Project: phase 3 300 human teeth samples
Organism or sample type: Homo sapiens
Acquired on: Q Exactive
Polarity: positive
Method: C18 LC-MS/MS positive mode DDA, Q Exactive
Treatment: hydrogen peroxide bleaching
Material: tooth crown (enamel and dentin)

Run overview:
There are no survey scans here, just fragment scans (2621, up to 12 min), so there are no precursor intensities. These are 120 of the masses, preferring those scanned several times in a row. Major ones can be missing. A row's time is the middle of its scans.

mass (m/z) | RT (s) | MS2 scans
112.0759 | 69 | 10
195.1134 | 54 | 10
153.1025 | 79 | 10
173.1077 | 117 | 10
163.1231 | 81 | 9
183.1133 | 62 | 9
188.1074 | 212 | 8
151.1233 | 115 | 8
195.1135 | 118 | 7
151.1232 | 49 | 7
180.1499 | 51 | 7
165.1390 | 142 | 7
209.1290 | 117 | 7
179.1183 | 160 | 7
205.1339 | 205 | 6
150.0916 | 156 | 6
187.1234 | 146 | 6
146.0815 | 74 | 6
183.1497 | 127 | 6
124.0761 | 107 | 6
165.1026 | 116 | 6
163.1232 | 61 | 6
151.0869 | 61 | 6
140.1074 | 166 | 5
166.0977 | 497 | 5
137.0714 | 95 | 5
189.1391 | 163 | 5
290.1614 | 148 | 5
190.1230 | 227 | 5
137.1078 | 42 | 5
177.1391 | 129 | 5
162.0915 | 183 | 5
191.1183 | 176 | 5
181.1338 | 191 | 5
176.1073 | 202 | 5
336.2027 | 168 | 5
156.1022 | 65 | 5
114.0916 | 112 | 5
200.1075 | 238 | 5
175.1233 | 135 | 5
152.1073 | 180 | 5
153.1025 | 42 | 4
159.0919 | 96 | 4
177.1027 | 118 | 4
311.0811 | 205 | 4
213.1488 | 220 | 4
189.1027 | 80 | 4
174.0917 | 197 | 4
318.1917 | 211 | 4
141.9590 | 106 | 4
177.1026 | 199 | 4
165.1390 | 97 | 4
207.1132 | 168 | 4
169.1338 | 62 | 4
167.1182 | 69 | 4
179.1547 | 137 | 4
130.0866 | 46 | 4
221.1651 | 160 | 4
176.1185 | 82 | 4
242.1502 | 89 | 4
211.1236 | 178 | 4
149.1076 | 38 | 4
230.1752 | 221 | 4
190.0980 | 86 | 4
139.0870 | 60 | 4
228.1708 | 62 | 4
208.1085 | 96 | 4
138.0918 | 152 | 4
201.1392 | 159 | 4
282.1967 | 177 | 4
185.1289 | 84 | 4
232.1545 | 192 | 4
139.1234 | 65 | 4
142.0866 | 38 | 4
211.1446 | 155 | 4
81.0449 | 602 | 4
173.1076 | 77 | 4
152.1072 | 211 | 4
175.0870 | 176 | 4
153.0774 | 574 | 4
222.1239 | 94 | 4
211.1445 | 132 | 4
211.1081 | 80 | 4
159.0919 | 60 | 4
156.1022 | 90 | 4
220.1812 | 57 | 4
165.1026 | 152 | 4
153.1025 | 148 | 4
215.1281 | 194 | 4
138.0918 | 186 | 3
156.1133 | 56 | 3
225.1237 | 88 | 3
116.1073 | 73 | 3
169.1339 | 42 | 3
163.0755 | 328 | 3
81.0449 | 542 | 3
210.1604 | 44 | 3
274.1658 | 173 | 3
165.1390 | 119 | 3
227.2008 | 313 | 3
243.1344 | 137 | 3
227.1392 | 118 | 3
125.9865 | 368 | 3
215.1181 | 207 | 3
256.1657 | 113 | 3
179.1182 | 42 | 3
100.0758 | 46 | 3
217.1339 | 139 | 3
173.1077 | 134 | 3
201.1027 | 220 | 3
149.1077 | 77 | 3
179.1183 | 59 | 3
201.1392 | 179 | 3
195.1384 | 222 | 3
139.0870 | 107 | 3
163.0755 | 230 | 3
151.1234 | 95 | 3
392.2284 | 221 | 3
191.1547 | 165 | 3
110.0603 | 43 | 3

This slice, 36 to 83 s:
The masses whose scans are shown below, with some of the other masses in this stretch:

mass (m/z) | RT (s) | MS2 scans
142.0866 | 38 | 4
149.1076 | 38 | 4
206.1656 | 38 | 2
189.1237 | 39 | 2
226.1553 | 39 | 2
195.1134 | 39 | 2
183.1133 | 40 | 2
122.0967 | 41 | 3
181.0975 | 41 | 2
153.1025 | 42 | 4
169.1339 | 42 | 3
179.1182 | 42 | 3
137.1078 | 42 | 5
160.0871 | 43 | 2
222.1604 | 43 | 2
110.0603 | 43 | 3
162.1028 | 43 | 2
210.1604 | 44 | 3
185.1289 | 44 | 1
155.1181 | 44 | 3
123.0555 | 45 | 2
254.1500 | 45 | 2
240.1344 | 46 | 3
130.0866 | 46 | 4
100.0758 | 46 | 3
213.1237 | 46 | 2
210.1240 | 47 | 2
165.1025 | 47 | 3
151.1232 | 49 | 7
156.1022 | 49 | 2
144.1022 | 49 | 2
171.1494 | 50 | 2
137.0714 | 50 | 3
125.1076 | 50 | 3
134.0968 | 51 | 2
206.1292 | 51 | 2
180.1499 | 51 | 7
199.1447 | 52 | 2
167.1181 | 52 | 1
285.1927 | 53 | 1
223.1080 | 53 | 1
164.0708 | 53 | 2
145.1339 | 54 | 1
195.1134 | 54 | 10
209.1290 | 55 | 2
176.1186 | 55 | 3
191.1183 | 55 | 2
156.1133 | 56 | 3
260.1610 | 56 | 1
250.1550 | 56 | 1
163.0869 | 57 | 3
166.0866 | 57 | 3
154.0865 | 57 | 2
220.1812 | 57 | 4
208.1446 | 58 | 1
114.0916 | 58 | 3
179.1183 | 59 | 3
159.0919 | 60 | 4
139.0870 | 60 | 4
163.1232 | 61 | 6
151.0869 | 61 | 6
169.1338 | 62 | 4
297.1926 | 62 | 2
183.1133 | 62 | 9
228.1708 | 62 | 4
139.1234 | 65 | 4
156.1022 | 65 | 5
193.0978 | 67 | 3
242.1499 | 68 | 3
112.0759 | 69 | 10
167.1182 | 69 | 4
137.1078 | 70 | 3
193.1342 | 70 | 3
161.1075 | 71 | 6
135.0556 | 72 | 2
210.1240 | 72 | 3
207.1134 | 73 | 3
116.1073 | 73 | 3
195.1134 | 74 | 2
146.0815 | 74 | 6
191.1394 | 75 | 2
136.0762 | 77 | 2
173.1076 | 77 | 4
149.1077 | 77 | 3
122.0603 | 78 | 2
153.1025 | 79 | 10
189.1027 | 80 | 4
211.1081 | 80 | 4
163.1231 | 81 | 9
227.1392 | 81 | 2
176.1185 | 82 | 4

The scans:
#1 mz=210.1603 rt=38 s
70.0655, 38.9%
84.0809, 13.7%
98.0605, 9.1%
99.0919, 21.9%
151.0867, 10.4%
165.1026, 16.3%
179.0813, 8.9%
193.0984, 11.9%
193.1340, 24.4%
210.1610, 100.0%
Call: The ion is C11H20N3O+.
Fragment ions: 210.1610 C11H20N3O+ (precursor); 193.1340 C11H17N2O+ (loss of NH3); 165.1026 C9H13N2O+ (loss of C2H7N); 151.0867 C8H11N2O+ (loss of C3H9N); 99.0919 C5H11N2+; 98.0605 C5H8NO+; 84.0809 C5H10N+; 70.0655 C4H8N+

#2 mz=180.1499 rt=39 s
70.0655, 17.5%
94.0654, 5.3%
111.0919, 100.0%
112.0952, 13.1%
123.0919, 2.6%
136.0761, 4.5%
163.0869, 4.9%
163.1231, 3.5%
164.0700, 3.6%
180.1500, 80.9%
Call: The ion is C10H18N3+.
Fragment ions: 180.1500 C10H18N3+ (precursor); 111.0919 C6H11N2+ (loss of C4H7N); 94.0654 C6H8N+ (loss of C4H10N2); 70.0655 C4H8N+

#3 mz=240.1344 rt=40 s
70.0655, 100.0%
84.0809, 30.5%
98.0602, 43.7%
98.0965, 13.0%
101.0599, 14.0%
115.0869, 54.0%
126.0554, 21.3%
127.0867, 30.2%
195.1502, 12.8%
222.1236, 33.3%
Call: The ion is C11H18N3O3+. Likely class: Carboxylic acids and derivatives.
Fragment ions: 222.1236 C11H16N3O2+ (loss of H2O); 127.0867 C6H11N2O+; 126.0554 C6H8NO2+; 115.0869 C5H11N2O+; 101.0599 C5H9O2+; 98.0965 C6H12N+; 98.0602 C5H8NO+; 84.0809 C5H10N+; 70.0655 C4H8N+

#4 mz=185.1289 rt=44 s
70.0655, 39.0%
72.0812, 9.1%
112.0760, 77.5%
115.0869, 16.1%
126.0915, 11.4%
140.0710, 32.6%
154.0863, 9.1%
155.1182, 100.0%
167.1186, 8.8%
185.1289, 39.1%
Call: The ion is C9H17N2O2+.
Fragment ions: 185.1289 C9H17N2O2+ (precursor); 167.1186 C9H15N2O+ (loss of H2O); 155.1182 C8H15N2O+ (loss of CH2O); 154.0863 C8H12NO2+ (loss of CH5N); 140.0710 C7H10NO2+ (loss of C2H7N); 126.0915 C7H12NO+ (loss of C2H5NO); 115.0869 C5H11N2O+ (loss of C4H6O); 112.0760 C6H10NO+ (loss of C3H7NO); 72.0812 C4H10N+; 70.0655 C4H8N+

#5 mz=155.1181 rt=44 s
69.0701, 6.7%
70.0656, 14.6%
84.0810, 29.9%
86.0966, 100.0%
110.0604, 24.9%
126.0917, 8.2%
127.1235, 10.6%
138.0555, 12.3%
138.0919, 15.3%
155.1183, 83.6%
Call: The ion is C8H15N2O+.
Fragment ions: 155.1183 C8H15N2O+ (precursor); 138.0919 C8H12NO+ (loss of NH3); 127.1235 C7H15N2+ (loss of CO); 126.0917 C7H12NO+ (loss of CH3N); 110.0604 C6H8NO+ (loss of C2H7N); 86.0966 C5H12N+ (loss of C3H3NO); 84.0810 C5H10N+ (loss of C3H5NO); 70.0656 C4H8N+ (loss of C4H7NO); 69.0701 C5H9+ (loss of C3H6N2O)

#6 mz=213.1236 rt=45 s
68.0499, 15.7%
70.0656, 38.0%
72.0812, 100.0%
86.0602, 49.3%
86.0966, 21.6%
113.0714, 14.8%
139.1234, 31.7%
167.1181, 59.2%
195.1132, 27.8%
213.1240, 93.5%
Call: C10H17N2O3+; most likely C10H16N2O3 as [M+H]+. No structure assigned.
Fragment ions: 213.1240 C10H17N2O3+ (precursor); 195.1132 C10H15N2O2+ (loss of H2O); 167.1181 C9H15N2O+ (loss of CH2O2); 139.1234 C8H15N2+ (loss of C2H2O3); 113.0714 C5H9N2O+; 86.0966 C5H12N+; 86.0602 C4H8NO+; 72.0812 C4H10N+; 70.0656 C4H8N+; 68.0499 C4H6N+

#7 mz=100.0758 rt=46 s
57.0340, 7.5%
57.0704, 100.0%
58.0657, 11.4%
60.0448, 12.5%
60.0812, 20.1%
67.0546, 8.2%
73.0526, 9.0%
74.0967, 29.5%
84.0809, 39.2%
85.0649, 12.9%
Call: The ion is C5H10NO+.
Fragment ions: 60.0448 C2H6NO+ (loss of C3H4); 58.0657 C3H8N+ (loss of C2H2O); 57.0704 C4H9+ (loss of HNCO); 57.0340 C3H5O+ (loss of C2H5N)
Chance of each structure: Butyl isocyanate, CCCCN=C=O as [M+H]+ 15%; Cyclopentenone, O=C1C=CCC1 as [M+NH4]+ 4%; none of these 81%

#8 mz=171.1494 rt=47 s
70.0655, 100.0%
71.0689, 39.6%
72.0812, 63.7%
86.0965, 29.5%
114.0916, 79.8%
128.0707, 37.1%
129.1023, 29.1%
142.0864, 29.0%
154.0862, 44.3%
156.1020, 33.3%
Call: The ion is C9H19N2O+.
Fragment ions: 129.1023 C6H13N2O+ (loss of C3H6); 114.0916 C6H12NO+ (loss of C3H7N); 86.0965 C5H12N+ (loss of C4H7NO); 72.0812 C4H10N+ (loss of C5H9NO); 70.0655 C4H8N+

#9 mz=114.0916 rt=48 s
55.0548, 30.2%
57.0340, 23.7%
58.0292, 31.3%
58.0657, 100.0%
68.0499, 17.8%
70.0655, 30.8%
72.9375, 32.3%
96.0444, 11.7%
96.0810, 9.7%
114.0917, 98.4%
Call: The ion is C6H12NO+.
Fragment ions: 114.0917 C6H12NO+ (precursor); 96.0810 C6H10N+ (loss of H2O); 70.0655 C4H8N+ (loss of C2H4O); 68.0499 C4H6N+ (loss of C2H6O); 58.0657 C3H8N+ (loss of C3H4O); 58.0292 C2H4NO+ (loss of C4H8); 57.0340 C3H5O+ (loss of C3H7N); 55.0548 C4H7+ (loss of C2H5NO)

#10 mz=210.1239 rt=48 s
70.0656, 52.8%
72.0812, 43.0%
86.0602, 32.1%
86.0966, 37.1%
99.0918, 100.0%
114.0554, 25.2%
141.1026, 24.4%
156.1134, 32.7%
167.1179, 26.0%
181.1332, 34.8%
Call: Best ion formula, uncertain: C10H16N3O2+.
Fragment ions: 167.1179 C9H15N2O+ (loss of HNCO); 156.1134 C7H14N3O+ (loss of C3H2O); 141.1026 C7H13N2O+ (loss of C3H3NO); 114.0554 C5H8NO2+ (loss of C5H8N2); 99.0918 C5H11N2+; 86.0966 C5H12N+; 86.0602 C4H8NO+; 72.0812 C4H10N+; 70.0656 C4H8N+

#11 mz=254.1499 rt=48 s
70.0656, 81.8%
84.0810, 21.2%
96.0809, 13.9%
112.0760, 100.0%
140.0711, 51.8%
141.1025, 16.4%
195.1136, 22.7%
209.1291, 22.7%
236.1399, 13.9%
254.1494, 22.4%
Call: The ion is C12H20N3O3+. Likely class: Carboxylic acids and derivatives.
Fragment ions: 254.1494 C12H20N3O3+ (precursor); 236.1399 C12H18N3O2+ (loss of H2O); 209.1291 C11H17N2O2+ (loss of CH3NO); 195.1136 C10H15N2O2+ (loss of C2H5NO); 141.1025 C7H13N2O+; 140.0711 C7H10NO2+; 112.0760 C6H10NO+; 96.0809 C6H10N+; 84.0810 C5H10N+; 70.0656 C4H8N+

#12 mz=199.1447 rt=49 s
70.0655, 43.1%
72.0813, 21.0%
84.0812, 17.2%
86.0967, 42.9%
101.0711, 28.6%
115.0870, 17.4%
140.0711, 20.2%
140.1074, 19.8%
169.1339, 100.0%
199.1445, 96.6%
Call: Best ion formula, uncertain: C10H19N2O2+.
Fragment ions: 199.1445 C10H19N2O2+ (precursor); 169.1339 C9H17N2O+ (loss of CH2O); 140.1074 C8H14NO+ (loss of C2H5NO); 140.0711 C7H10NO2+ (loss of C3H9N); 115.0870 C5H11N2O+ (loss of C5H8O); 101.0711 C4H9N2O+ (loss of C6H10O); 86.0967 C5H12N+; 84.0812 C5H10N+; 72.0813 C4H10N+; 70.0655 C4H8N+

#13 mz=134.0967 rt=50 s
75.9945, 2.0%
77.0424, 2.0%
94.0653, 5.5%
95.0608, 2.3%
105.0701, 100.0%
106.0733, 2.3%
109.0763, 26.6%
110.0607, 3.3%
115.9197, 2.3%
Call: The ion is C9H12N+. May be an in-source fragment.
Fragment ions: 105.0701 C8H9+ (loss of CH3N); 94.0653 C6H8N+ (loss of C3H4)

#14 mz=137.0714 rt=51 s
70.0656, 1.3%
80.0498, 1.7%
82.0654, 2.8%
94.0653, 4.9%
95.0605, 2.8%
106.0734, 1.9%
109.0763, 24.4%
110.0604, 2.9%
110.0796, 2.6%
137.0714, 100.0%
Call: The ion is C7H9N2O+.
Fragment ions: 137.0714 C7H9N2O+ (precursor); 110.0604 C6H8NO+ (loss of HCN); 109.0763 C6H9N2+ (loss of CO); 95.0605 C5H7N2+ (loss of C2H2O); 94.0653 C6H8N+ (loss of HNCO); 82.0654 C5H8N+ (loss of C2HNO); 80.0498 C5H6N+ (loss of C2H3NO); 70.0656 C4H8N+ (loss of C3HNO)

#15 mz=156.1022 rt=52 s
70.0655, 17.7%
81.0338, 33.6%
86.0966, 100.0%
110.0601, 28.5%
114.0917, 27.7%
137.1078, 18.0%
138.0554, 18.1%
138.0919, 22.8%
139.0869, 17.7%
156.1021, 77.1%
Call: The ion is C8H14NO2+.
Fragment ions: 156.1021 C8H14NO2+ (precursor); 138.0919 C8H12NO+ (loss of H2O); 114.0917 C6H12NO+ (loss of C2H2O); 110.0601 C6H8NO+ (loss of C2H6O); 86.0966 C5H12N+ (loss of C3H2O2); 81.0338 C5H5O+ (loss of C3H9NO); 70.0655 C4H8N+ (loss of C4H6O2)

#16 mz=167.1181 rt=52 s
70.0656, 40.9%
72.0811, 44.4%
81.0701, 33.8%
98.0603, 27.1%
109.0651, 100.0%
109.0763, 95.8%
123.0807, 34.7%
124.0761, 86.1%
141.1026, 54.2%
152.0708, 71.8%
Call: The ion is C9H15N2O+.
Fragment ions: 141.1026 C7H13N2O+ (loss of C2H2); 124.0761 C7H10NO+ (loss of C2H5N); 123.0807 C8H11O+ (loss of CH4N2); 109.0763 C6H9N2+ (loss of C3H6O); 109.0651 C7H9O+ (loss of C2H6N2); 98.0603 C5H8NO+ (loss of C4H7N); 81.0701 C6H9+ (loss of C3H6N2O); 72.0811 C4H10N+ (loss of C5H5NO); 70.0656 C4H8N+ (loss of C5H7NO)

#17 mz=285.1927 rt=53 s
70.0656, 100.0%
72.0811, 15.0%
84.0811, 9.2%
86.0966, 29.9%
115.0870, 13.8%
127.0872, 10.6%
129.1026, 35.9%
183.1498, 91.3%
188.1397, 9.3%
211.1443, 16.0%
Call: C13H24N4O3, [M+H]+: Melanostatin or an isomer (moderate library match). O=C(NC(CC(C)C)C(=O)NCC(N)=O)C1CCCN1.
Fragment ions: 211.1443 C11H19N2O2+ (loss of C2H6N2O); 188.1397 C8H18N3O2+ (loss of C5H7NO); 183.1498 C10H19N2O+; 86.0966 C5H12N+; 70.0656 C4H8N+

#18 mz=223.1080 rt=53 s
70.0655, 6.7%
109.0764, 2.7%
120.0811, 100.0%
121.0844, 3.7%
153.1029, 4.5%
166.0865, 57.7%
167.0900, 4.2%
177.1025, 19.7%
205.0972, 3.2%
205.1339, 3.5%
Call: C11H14N2O3, seen as [M+H]+. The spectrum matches Glycyl-L-phenylalanine, NCC(=O)NC(Cc1ccccc1)C(=O)O (MSI level 2).
Fragment ions: 205.0972 C11H13N2O2+ (loss of H2O); 177.1025 C10H13N2O+ (loss of CH2O2); 166.0865 C9H12NO2+ (loss of C2H3NO); 120.0811 C8H10N+ phenylalanine immonium

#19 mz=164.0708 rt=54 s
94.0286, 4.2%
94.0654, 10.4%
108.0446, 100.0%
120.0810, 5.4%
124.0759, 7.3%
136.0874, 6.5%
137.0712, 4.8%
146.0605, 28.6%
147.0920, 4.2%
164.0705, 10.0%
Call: The ion is C9H10NO2+.
Fragment ions: 164.0705 C9H10NO2+ (precursor); 146.0605 C9H8NO+ (loss of H2O); 120.0810 C8H10N+ (loss of CO2); 108.0446 C6H6NO+ (loss of C3H4O); 94.0654 C6H8N+ (loss of C3H2O2); 94.0286 C5H4NO+ (loss of C4H6O)

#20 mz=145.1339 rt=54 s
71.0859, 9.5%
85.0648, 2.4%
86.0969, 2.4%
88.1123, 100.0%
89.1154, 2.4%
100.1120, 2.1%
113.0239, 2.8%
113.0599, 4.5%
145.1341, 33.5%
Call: C7H17N2O+; most likely C7H16N2O as [M+H]+. No structure assigned.
Fragment ions: 145.1341 C7H17N2O+ (precursor); 88.1123 C5H14N+ (loss of C2H3NO); 71.0859 C5H11+ (loss of C2H6N2O)

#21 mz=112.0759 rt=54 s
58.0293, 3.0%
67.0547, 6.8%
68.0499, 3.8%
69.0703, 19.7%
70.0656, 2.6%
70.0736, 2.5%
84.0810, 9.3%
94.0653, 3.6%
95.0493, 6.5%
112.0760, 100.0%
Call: The ion is C6H10NO+.
Fragment ions: 112.0760 C6H10NO+ (precursor); 95.0493 C6H7O+ (loss of NH3); 94.0653 C6H8N+ (loss of H2O); 84.0810 C5H10N+ (loss of CO); 70.0656 C4H8N+ (loss of C2H2O); 69.0703 C5H9+ (loss of HNCO); 68.0499 C4H6N+ (loss of C2H4O); 67.0547 C5H7+ (loss of CH3NO); 58.0293 C2H4NO+ (loss of C4H6)

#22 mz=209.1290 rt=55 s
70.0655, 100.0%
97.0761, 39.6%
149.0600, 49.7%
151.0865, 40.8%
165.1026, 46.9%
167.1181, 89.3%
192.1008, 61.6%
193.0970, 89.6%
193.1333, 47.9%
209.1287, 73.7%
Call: The ion is C11H17N2O2+.
Fragment ions: 209.1287 C11H17N2O2+ (precursor); 193.0970 C10H13N2O2+ (loss of CH4); 167.1181 C9H15N2O+ (loss of C2H2O); 165.1026 C9H13N2O+ (loss of C2H4O); 151.0865 C8H11N2O+ (loss of C3H6O); 149.0600 C9H9O2+ (loss of C2H8N2); 97.0761 C5H9N2+; 70.0655 C4H8N+

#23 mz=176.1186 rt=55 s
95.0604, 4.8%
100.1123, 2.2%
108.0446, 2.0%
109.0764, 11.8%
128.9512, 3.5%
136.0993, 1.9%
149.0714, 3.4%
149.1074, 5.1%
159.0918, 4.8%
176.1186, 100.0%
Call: The ion is C10H14N3+.
Fragment ions: 176.1186 C10H14N3+ (precursor); 159.0918 C10H11N2+ (loss of NH3); 149.1074 C9H13N2+ (loss of HCN); 136.0993 C8H12N2+•; 109.0764 C6H9N2+ (loss of C4H5N); 95.0604 C5H7N2+ (loss of C5H7N)

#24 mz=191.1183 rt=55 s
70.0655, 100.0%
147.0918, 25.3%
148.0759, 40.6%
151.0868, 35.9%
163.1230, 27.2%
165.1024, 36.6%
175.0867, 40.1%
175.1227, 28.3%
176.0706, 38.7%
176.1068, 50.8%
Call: Best ion formula, uncertain: C11H15N2O+.
Fragment ions: 175.0867 C10H11N2O+ (loss of CH4); 165.1024 C9H13N2O+ (loss of C2H2); 163.1230 C10H15N2+ (loss of CO); 151.0868 C8H11N2O+ (loss of C3H4); 148.0759 C9H10NO+ (loss of C2H5N); 147.0918 C9H11N2+ (loss of C2H4O); 70.0655 C4H8N+

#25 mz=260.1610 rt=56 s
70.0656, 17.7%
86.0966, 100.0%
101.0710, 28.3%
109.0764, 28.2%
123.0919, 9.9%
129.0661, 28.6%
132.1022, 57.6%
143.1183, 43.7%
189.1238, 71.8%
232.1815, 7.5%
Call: C11H22N3O4+; most likely C11H21N3O4 as [M+H]+. No structure assigned. Likely class: Polypeptides.
Fragment ions: 189.1238 C8H17N2O3+ (loss of C3H5NO); 143.1183 C7H15N2O+; 132.1022 C6H14NO2+; 129.0661 C5H9N2O2+; 123.0919 C7H11N2+; 109.0764 C6H9N2+; 101.0710 C4H9N2O+; 86.0966 C5H12N+; 70.0656 C4H8N+
Chance of each structure for C11H21N3O4 [M+H]+: Ala-Gly-Leu, CC(C)CC(NC(=O)CNC(=O)C(C)N)C(=O)O 45%; Ala-Gly-Ile, CCC(C)C(NC(=O)CNC(=O)C(C)N)C(=O)O 7%; none of these 48%

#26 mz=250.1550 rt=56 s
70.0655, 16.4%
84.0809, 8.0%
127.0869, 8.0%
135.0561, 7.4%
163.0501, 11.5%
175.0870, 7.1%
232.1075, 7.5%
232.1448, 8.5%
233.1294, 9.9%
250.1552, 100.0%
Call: Best ion formula, uncertain: C13H20N3O2+.
Fragment ions: 250.1552 C13H20N3O2+ (precursor); 233.1294 C13H17N2O2+ (loss of NH3); 232.1448 C13H18N3O+ (loss of H2O); 175.0870 C10H11N2O+ (loss of C3H9NO); 163.0501 C8H7N2O2+ (loss of C5H13N); 135.0561 C7H7N2O+; 127.0869 C6H11N2O+; 84.0809 C5H10N+; 70.0655 C4H8N+

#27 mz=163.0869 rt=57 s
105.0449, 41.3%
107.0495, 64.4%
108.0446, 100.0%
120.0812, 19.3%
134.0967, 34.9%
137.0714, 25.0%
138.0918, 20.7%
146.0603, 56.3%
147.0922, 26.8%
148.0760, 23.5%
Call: The ion is C9H11N2O+.
Fragment ions: 146.0603 C9H8NO+ (loss of NH3); 137.0714 C7H9N2O+ (loss of C2H2); 120.0812 C8H10N+ (loss of HNCO); 108.0446 C6H6NO+ (loss of C3H5N); 107.0495 C7H7O+ (loss of C2H4N2); 105.0449 C6H5N2+ (loss of C3H6O)

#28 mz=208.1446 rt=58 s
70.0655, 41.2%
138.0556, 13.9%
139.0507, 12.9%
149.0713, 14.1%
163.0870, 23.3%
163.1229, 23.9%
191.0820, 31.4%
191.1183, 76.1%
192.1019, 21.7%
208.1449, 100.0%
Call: The ion is C11H18N3O+.
Fragment ions: 208.1449 C11H18N3O+ (precursor); 191.1183 C11H15N2O+ (loss of NH3); 163.1229 C10H15N2+ (loss of CH3NO); 163.0870 C9H11N2O+ (loss of C2H7N); 149.0713 C8H9N2O+ (loss of C3H9N); 70.0655 C4H8N+

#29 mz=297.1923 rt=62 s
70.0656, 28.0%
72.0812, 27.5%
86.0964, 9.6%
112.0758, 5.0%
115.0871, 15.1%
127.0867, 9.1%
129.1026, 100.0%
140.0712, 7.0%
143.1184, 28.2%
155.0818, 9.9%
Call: Best ion formula, uncertain: C14H25N4O3+.
Fragment ions: 155.0818 C7H11N2O2+; 143.1184 C7H15N2O+; 140.0712 C7H10NO2+; 129.1026 C6H13N2O+; 127.0867 C6H11N2O+; 115.0871 C5H11N2O+; 112.0758 C6H10NO+; 86.0964 C5H12N+; 72.0812 C4H10N+; 70.0656 C4H8N+

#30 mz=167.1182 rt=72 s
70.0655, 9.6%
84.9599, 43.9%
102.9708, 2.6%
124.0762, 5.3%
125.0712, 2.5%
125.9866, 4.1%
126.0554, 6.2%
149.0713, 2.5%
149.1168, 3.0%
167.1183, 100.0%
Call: Best ion formula, uncertain: C9H15N2O+.

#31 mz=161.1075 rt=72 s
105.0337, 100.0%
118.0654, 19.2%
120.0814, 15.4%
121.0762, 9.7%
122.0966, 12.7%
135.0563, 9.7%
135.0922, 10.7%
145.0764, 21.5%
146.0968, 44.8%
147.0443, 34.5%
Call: Best ion formula, uncertain: C10H13N2+. Some main peaks are unassigned, so the spectrum may be mixed.

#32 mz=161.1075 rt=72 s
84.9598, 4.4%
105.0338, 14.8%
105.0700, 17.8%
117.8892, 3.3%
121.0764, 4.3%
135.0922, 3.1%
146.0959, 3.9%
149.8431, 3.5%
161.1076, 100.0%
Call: Best ion formula, uncertain: C10H13N2+.

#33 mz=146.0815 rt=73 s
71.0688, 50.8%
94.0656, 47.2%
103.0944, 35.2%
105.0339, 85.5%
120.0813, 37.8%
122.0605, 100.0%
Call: Best ion formula, uncertain: C6H12NO3+. Some main peaks are unassigned, so the spectrum may be mixed.

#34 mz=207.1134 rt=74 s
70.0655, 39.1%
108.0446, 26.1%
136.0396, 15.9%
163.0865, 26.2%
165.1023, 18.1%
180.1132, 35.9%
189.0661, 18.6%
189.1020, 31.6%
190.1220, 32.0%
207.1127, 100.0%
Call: Best ion formula, uncertain: C11H15N2O2+.
Fragment ions: 207.1127 C11H15N2O2+ (precursor); 189.1020 C11H13N2O+ (loss of H2O); 165.1023 C9H13N2O+ (loss of C2H2O); 163.0865 C9H11N2O+ (loss of C2H4O); 136.0396 C7H6NO2+ (loss of C4H9N); 108.0446 C6H6NO+ (loss of C5H9NO); 70.0655 C4H8N+

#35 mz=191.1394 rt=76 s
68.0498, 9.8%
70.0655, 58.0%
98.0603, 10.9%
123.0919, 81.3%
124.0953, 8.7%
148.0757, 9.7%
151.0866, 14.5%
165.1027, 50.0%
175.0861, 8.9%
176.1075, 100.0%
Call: Best ion formula, uncertain: C8H19N2O3+. A better scan would help confirm this. Some main peaks are unassigned, so the spectrum may be mixed.

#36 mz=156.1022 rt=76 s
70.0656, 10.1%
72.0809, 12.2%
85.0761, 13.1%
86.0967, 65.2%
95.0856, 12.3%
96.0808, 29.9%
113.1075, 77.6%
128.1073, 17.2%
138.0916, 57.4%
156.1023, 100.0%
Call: C8H14NO2+; most likely C8H13NO2 as [M+H]+. No structure assigned.
Fragment ions: 156.1023 C8H14NO2+ (precursor); 138.0916 C8H12NO+ (loss of H2O); 128.1073 C7H14NO+ (loss of CO); 96.0808 C6H10N+ (loss of C2H4O2); 95.0856 C7H11+ (loss of CH3NO2); 86.0967 C5H12N+ (loss of C3H2O2); 72.0809 C4H10N+ (loss of C4H4O2); 70.0656 C4H8N+ (loss of C4H6O2)

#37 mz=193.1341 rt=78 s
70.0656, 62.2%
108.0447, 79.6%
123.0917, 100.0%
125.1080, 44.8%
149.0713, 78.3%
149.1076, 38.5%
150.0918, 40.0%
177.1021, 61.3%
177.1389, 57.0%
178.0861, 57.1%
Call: Best ion formula, uncertain: C11H17N2O+. A better scan would help confirm this.
Fragment ions: 177.1021 C10H13N2O+ (loss of CH4); 150.0918 C9H12NO+ (loss of C2H5N); 149.1076 C9H13N2+ (loss of C2H4O); 149.0713 C8H9N2O+ (loss of C3H8); 125.1080 C7H13N2+ (loss of C4H4O); 123.0917 C7H11N2+ (loss of C4H6O); 108.0447 C6H6NO+ (loss of C5H11N); 70.0656 C4H8N+

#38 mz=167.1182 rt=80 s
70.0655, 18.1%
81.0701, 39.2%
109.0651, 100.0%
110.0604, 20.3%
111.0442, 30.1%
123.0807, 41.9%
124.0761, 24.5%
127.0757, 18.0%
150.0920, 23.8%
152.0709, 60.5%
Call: The ion is C9H15N2O+.
Fragment ions: 150.0920 C9H12NO+ (loss of NH3); 124.0761 C7H10NO+ (loss of C2H5N); 123.0807 C8H11O+ (loss of CH4N2); 110.0604 C6H8NO+ (loss of C3H7N); 109.0651 C7H9O+ (loss of C2H6N2); 81.0701 C6H9+ (loss of C3H6N2O); 70.0655 C4H8N+ (loss of C5H7NO)

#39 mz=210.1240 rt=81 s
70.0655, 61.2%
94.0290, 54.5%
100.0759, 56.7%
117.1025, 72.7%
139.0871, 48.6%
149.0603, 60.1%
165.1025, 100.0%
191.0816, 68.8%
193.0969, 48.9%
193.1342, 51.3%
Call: C10H16N3O2+; most likely C10H15N3O2 as [M+H]+. No structure assigned.
Fragment ions: 193.0969 C10H13N2O2+ (loss of NH3); 165.1025 C9H13N2O+ (loss of CH3NO); 149.0603 C9H9O2+ (loss of CH7N3); 139.0871 C7H11N2O+ (loss of C3H5NO); 117.1025 C5H13N2O+ (loss of C5H3NO); 100.0759 C5H10NO+; 94.0290 C5H4NO+; 70.0655 C4H8N+

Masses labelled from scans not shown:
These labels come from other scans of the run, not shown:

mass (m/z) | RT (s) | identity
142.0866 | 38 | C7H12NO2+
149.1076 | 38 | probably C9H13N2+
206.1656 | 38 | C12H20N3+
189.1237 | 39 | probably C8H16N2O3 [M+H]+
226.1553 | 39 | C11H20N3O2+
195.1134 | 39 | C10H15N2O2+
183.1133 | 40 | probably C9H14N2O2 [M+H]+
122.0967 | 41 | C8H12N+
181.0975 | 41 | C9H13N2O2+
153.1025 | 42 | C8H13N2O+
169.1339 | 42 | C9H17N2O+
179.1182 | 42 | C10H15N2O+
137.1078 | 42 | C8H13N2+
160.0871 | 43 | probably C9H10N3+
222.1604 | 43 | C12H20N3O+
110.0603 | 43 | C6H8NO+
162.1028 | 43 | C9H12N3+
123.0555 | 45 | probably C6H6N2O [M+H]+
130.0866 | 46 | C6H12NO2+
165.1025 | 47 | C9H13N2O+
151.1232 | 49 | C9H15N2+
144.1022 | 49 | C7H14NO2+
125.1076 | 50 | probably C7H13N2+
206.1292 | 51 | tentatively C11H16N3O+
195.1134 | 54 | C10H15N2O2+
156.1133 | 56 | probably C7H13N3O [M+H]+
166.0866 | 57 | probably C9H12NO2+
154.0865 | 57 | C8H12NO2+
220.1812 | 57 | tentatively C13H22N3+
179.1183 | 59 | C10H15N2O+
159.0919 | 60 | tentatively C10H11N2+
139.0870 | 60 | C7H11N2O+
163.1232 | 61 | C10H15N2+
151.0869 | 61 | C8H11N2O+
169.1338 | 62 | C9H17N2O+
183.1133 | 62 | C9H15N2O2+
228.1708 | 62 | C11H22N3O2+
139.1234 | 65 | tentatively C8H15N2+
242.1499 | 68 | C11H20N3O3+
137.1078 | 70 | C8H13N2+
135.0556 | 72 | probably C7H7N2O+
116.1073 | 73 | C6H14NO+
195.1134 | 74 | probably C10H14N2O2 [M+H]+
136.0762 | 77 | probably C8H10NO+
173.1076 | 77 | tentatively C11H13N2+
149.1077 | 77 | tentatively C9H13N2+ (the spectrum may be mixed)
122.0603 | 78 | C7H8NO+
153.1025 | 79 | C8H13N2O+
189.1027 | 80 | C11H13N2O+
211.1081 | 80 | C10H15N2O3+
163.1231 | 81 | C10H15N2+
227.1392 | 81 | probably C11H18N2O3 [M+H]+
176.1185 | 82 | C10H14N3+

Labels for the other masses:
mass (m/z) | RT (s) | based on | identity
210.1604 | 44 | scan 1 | C11H20N3O+
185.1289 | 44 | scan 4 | C9H17N2O2+
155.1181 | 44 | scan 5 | C8H15N2O+
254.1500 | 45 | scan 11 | C12H20N3O3+
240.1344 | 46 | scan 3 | C11H18N3O3+
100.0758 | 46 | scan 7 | C5H10NO+
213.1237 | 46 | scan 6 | probably C10H16N2O3 [M+H]+
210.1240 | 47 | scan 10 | tentatively C10H16N3O2+
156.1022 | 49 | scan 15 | C8H14NO2+
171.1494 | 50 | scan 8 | C9H19N2O+
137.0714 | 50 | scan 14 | C7H9N2O+
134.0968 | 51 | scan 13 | C9H12N+
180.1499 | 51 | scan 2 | C10H18N3+
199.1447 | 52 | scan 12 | tentatively C10H19N2O2+
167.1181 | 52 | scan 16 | C9H15N2O+
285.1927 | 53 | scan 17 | tentatively Melanostatin or an isomer, C13H24N4O3 [M+H]+
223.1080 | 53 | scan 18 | putatively Glycyl-L-phenylalanine, C11H14N2O3 [M+H]+
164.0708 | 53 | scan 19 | C9H10NO2+
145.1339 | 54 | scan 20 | probably C7H16N2O [M+H]+
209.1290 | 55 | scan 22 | C11H17N2O2+
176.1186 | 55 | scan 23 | C10H14N3+
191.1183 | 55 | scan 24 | tentatively C11H15N2O+
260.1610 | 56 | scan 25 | probably C11H21N3O4 [M+H]+
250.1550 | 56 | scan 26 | tentatively C13H20N3O2+
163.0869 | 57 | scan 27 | C9H11N2O+
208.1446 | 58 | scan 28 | C11H18N3O+
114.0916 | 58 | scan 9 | C6H12NO+
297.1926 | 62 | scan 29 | tentatively C14H25N4O3+
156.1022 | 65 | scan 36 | probably C8H13NO2 [M+H]+
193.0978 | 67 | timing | probably [M+H-NH3]+ of the molecule that gives 210.1240 (C10H15N3O2)
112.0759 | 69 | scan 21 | C6H10NO+
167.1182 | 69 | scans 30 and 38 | tentatively C9H15N2O+
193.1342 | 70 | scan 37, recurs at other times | tentatively C11H17N2O+ (perhaps background, or a peak's tail)
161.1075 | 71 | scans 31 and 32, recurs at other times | tentatively C10H13N2+ (the spectrum may be mixed) (perhaps background, or a peak's tail)
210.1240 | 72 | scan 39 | probably C10H15N3O2 [M+H]+
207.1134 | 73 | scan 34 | tentatively C11H15N2O2+
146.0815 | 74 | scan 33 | tentatively C6H12NO3+ (the spectrum may be mixed)
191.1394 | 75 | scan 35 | tentatively C8H19N2O3+ (the spectrum may be mixed)

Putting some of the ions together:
- At 72 s, 2 masses probably come from one molecule, C10H15N3O2: 210.1240 [M+H]+ and 193.0978 [M+H-NH3]+.